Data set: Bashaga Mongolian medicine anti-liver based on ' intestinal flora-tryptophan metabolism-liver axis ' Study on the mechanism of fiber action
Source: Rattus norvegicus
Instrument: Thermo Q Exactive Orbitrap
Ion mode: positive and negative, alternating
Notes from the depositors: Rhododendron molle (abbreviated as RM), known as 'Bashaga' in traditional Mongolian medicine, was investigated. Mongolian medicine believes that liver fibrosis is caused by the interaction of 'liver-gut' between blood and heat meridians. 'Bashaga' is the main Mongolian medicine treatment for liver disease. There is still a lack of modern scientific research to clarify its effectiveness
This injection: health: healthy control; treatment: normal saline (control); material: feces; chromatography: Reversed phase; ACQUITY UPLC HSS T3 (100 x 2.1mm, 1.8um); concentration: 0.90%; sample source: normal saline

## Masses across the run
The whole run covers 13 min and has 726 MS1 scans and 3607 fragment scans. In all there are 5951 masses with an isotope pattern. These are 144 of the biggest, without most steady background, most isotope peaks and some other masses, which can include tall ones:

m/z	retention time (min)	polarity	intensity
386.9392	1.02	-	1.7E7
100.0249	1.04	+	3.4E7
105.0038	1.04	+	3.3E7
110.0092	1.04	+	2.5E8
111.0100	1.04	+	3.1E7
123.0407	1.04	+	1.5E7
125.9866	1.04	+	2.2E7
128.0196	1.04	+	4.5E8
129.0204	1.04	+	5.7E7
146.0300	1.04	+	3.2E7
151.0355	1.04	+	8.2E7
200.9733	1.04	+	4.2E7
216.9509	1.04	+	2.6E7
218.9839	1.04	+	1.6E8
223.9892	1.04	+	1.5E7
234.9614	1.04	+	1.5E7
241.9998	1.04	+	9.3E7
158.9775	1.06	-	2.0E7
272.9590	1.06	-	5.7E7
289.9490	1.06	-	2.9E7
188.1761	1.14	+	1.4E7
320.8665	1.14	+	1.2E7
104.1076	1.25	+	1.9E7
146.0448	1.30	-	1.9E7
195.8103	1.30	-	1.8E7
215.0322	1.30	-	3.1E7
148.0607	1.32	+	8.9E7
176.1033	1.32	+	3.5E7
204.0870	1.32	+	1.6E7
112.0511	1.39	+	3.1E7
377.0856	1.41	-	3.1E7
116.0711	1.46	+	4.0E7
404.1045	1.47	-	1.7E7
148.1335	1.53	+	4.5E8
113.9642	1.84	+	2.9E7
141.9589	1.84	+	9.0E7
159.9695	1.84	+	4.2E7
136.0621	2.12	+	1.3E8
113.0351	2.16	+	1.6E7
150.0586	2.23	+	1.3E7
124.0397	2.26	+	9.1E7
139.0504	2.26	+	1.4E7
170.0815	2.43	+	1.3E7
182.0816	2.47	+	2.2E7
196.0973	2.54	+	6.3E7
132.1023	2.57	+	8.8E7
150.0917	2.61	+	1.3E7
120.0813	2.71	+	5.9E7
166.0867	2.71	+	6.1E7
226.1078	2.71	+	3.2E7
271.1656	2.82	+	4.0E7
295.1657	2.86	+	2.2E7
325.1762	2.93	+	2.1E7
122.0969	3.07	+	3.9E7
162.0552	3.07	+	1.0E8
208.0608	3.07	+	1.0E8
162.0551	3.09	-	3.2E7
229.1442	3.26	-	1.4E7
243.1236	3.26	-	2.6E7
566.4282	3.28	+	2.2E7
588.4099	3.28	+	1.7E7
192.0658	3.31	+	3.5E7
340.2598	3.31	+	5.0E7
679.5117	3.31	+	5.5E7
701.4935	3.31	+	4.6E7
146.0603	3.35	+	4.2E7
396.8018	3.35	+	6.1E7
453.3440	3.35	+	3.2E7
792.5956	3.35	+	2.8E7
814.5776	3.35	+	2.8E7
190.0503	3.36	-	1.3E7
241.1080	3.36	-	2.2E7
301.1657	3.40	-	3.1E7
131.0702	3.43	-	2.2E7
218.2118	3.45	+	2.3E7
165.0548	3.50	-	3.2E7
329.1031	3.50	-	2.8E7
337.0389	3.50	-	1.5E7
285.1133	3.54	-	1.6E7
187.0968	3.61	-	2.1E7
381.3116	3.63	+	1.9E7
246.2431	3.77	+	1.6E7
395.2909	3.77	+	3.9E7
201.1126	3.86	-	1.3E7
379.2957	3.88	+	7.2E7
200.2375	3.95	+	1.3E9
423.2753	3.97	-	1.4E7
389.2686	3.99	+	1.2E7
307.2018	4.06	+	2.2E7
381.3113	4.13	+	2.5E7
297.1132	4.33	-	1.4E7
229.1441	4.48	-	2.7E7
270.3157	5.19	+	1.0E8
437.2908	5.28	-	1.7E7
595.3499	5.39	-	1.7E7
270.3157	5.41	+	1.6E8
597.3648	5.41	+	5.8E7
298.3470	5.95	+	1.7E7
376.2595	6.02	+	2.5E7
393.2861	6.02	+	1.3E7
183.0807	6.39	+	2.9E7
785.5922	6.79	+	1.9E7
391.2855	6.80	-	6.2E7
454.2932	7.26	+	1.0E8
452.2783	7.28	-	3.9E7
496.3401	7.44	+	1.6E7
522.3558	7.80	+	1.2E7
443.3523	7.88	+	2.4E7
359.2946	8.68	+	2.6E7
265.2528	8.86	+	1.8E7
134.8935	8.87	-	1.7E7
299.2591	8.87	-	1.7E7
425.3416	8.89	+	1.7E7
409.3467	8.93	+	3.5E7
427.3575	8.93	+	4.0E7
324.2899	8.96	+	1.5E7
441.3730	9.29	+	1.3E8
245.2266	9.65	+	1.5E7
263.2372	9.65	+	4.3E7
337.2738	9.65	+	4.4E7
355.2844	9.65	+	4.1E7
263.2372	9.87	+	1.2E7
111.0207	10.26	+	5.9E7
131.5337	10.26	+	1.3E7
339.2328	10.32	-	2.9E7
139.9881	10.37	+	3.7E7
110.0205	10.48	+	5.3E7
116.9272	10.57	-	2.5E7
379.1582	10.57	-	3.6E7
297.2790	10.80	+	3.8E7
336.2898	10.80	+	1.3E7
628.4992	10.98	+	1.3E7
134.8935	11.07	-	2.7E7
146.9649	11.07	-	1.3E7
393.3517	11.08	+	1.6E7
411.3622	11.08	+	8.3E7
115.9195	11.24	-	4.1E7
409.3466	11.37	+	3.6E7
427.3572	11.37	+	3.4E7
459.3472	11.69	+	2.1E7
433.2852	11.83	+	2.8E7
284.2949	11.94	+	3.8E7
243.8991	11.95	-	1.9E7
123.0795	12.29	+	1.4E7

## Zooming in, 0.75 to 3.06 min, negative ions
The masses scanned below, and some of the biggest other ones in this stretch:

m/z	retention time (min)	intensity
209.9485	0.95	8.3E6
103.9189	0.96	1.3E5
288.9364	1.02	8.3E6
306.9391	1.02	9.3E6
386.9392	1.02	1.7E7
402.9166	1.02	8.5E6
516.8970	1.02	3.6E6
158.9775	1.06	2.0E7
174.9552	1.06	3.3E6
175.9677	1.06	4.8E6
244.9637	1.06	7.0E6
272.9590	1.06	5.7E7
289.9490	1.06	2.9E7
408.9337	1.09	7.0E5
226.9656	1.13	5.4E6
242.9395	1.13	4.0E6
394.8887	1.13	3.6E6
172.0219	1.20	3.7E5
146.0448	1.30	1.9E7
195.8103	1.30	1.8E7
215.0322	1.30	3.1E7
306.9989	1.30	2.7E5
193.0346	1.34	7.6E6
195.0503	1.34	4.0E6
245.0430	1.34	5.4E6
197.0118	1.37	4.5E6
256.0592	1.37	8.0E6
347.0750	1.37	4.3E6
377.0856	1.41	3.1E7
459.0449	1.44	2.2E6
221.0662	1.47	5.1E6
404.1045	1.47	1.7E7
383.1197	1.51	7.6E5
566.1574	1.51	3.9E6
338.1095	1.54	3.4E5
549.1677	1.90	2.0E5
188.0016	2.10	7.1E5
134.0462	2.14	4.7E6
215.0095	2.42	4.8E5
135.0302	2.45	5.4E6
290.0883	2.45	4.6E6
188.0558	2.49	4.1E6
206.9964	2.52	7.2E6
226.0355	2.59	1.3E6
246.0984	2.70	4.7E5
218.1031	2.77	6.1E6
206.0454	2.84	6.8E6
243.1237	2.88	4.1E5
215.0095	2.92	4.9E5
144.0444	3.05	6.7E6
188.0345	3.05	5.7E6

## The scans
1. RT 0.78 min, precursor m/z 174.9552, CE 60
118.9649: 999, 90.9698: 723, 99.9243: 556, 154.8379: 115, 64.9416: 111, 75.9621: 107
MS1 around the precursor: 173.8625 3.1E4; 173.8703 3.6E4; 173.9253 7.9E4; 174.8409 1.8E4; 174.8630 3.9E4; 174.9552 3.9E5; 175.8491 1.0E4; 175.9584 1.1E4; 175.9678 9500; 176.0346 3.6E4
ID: Likely inorganic or metal-containing ion.

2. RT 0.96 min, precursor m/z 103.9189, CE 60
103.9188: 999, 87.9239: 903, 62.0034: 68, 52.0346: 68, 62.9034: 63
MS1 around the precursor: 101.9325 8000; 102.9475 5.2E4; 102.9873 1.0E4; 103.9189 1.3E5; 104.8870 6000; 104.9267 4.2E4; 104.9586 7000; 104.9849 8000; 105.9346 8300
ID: Likely inorganic or metal-containing ion.

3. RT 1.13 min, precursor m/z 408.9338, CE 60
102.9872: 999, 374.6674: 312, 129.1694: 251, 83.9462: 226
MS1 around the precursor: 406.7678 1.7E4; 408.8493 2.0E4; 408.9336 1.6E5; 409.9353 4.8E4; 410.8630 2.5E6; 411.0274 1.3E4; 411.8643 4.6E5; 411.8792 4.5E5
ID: Likely inorganic or metal-containing ion.

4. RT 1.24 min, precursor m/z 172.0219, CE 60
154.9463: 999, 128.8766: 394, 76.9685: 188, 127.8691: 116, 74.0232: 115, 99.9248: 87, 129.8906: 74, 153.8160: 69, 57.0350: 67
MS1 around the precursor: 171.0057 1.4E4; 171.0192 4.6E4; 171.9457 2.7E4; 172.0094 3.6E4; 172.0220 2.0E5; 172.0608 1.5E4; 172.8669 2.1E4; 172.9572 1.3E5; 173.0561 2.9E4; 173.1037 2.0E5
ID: Likely inorganic or metal-containing ion.

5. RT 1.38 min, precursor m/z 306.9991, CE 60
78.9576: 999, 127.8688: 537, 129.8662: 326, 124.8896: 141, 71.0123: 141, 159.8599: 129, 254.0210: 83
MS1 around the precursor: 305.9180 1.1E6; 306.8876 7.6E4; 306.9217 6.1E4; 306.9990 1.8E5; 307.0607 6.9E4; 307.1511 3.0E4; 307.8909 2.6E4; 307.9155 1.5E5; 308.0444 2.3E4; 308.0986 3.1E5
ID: Ion formula probably C6H13O10P2-. Much of the strong signal is not assigned to this ion. The spectrum may be mixed.

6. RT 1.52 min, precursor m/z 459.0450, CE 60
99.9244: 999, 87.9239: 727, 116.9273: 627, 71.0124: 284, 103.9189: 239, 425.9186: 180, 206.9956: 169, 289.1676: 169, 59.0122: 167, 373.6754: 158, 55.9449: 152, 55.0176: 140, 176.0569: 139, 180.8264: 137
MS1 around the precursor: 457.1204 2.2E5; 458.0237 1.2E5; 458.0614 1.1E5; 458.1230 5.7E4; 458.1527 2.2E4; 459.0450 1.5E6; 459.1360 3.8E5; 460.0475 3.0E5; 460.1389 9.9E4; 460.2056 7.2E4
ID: Likely inorganic or metal-containing ion.

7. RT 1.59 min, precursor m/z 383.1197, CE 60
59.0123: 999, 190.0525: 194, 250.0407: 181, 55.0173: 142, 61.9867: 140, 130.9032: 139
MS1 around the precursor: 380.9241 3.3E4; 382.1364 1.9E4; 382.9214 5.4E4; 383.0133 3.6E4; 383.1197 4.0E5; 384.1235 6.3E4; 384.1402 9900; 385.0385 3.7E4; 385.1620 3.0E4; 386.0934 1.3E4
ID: Ion formula probably C14H23O12-. Much of the strong signal is not assigned to this ion.

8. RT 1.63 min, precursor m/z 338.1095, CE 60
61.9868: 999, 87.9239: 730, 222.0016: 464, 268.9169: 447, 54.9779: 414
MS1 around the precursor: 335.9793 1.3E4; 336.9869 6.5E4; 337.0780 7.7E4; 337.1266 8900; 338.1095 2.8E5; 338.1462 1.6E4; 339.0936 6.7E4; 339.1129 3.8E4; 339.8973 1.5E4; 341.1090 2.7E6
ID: Ion formula probably C12H20NO10-. Much of the strong signal is not assigned to this ion.

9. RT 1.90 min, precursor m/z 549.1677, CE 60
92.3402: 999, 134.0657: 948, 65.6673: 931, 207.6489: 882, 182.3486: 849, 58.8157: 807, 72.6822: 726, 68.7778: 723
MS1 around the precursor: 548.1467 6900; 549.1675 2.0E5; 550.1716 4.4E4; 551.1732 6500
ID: Ion formula probably C19H33O18-. This ion alone may not settle the call. Much of the strong signal is not assigned to this ion.

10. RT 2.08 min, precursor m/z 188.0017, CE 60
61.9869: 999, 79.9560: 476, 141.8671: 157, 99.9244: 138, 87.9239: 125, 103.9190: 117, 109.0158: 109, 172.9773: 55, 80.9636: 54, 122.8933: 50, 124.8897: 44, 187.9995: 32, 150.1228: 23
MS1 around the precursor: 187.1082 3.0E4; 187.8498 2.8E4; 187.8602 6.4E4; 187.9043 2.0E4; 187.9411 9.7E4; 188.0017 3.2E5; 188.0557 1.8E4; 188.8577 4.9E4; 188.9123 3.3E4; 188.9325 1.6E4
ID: Likely inorganic or metal-containing ion.

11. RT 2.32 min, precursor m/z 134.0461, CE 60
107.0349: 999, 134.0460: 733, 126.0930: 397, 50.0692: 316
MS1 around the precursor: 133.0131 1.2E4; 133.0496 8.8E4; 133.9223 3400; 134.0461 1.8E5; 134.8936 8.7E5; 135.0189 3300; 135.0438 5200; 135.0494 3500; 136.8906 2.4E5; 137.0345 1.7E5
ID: Ion formula probably C4H8NO4-.
Peaks: 134.0460 = C4H8NO4- precursor; 107.0349 = C3H7O4- loss of HCN

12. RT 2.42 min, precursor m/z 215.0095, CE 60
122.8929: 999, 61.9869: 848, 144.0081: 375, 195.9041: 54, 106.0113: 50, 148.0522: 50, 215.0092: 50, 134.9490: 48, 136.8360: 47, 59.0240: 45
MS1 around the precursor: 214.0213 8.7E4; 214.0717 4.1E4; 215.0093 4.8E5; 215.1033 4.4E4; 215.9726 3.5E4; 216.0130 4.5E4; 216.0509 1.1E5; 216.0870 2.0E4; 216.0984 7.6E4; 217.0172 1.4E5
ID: Likely inorganic or metal-containing ion.

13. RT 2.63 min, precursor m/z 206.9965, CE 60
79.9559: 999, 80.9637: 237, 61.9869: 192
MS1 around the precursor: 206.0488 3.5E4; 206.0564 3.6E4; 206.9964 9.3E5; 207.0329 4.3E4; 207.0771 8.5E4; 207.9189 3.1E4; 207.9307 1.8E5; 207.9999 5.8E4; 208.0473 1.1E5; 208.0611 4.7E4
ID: Ion formula probably C6H7O6S-.

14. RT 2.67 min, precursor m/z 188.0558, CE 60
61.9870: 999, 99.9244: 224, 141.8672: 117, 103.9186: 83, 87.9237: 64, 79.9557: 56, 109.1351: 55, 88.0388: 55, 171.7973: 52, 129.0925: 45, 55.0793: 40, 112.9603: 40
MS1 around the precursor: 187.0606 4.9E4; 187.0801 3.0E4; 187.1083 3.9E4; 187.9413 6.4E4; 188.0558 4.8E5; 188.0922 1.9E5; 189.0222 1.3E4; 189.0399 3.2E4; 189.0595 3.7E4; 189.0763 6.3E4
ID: Ion formula probably C7H10NO5-. This scan alone may not settle the call.

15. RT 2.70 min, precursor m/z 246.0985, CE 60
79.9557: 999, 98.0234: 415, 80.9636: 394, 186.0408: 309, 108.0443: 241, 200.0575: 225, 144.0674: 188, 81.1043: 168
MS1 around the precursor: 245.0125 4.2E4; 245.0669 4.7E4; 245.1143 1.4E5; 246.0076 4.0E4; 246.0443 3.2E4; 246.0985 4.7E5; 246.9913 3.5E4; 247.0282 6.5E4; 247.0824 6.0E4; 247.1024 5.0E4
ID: Neutral losses: C2H6O to 200.0575. Fragments with one fitting formula: 144.0674 C6H10NO3-.

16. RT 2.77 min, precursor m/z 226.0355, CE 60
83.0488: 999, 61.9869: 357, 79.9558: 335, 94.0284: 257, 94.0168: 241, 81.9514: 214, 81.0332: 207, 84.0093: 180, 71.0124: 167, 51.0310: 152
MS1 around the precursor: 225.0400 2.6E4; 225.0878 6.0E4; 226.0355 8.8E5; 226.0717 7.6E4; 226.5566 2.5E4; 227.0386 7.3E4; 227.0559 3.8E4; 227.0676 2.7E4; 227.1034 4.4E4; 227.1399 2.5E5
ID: Likely inorganic or metal-containing ion. This scan alone may not settle the call.

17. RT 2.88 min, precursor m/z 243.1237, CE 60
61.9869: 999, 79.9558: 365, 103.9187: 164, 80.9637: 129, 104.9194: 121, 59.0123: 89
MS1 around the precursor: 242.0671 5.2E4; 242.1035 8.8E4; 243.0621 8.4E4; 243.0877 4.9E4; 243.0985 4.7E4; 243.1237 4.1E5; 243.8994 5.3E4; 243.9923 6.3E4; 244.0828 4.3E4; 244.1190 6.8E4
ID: Likely inorganic or metal-containing ion.

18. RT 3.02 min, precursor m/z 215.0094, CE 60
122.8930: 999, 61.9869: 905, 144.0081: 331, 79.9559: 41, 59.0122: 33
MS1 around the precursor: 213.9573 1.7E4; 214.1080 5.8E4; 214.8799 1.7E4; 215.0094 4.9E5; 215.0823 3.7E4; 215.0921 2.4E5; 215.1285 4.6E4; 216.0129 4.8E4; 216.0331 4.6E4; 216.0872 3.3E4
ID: Likely inorganic or metal-containing ion.

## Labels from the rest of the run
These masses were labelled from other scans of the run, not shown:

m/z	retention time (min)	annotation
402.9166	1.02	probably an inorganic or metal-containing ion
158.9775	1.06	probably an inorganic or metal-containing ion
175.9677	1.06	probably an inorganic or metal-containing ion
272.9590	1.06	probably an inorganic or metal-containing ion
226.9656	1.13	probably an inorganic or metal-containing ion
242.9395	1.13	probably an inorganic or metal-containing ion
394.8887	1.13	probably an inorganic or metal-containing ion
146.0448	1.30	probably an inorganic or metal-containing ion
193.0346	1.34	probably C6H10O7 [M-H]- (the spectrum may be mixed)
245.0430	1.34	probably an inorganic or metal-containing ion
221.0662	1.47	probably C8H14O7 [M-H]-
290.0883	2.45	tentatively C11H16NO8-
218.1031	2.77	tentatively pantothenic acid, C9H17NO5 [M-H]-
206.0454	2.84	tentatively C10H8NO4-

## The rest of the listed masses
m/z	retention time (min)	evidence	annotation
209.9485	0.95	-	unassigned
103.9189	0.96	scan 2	probably an inorganic or metal-containing ion
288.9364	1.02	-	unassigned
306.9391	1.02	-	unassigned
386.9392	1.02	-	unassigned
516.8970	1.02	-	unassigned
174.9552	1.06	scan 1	probably an inorganic or metal-containing ion
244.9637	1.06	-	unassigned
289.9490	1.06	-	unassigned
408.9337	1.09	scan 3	probably an inorganic or metal-containing ion
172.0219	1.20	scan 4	probably an inorganic or metal-containing ion
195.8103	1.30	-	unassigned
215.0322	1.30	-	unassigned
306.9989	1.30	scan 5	tentatively C6H13O10P2- (the spectrum may be mixed)
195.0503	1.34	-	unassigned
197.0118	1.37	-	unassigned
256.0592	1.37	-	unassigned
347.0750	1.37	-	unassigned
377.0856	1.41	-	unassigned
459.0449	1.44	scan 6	probably an inorganic or metal-containing ion
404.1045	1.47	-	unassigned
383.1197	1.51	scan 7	tentatively C14H23O12- (the spectrum may be mixed)
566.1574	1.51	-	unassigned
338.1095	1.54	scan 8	tentatively C12H20NO10- (the spectrum may be mixed)
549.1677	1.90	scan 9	tentatively C19H33O18- (the spectrum may be mixed)
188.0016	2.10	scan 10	probably an inorganic or metal-containing ion
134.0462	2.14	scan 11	tentatively C4H8NO4-
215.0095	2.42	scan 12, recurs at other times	probably an inorganic or metal-containing ion (perhaps background, or a peak's tail)
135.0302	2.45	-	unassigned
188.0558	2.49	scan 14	tentatively C7H10NO5-
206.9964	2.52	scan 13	tentatively C6H7O6S-
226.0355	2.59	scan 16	probably an inorganic or metal-containing ion
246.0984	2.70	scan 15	unassigned
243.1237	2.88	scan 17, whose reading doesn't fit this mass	unassigned
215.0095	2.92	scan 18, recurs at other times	probably an inorganic or metal-containing ion (perhaps background, or a peak's tail)
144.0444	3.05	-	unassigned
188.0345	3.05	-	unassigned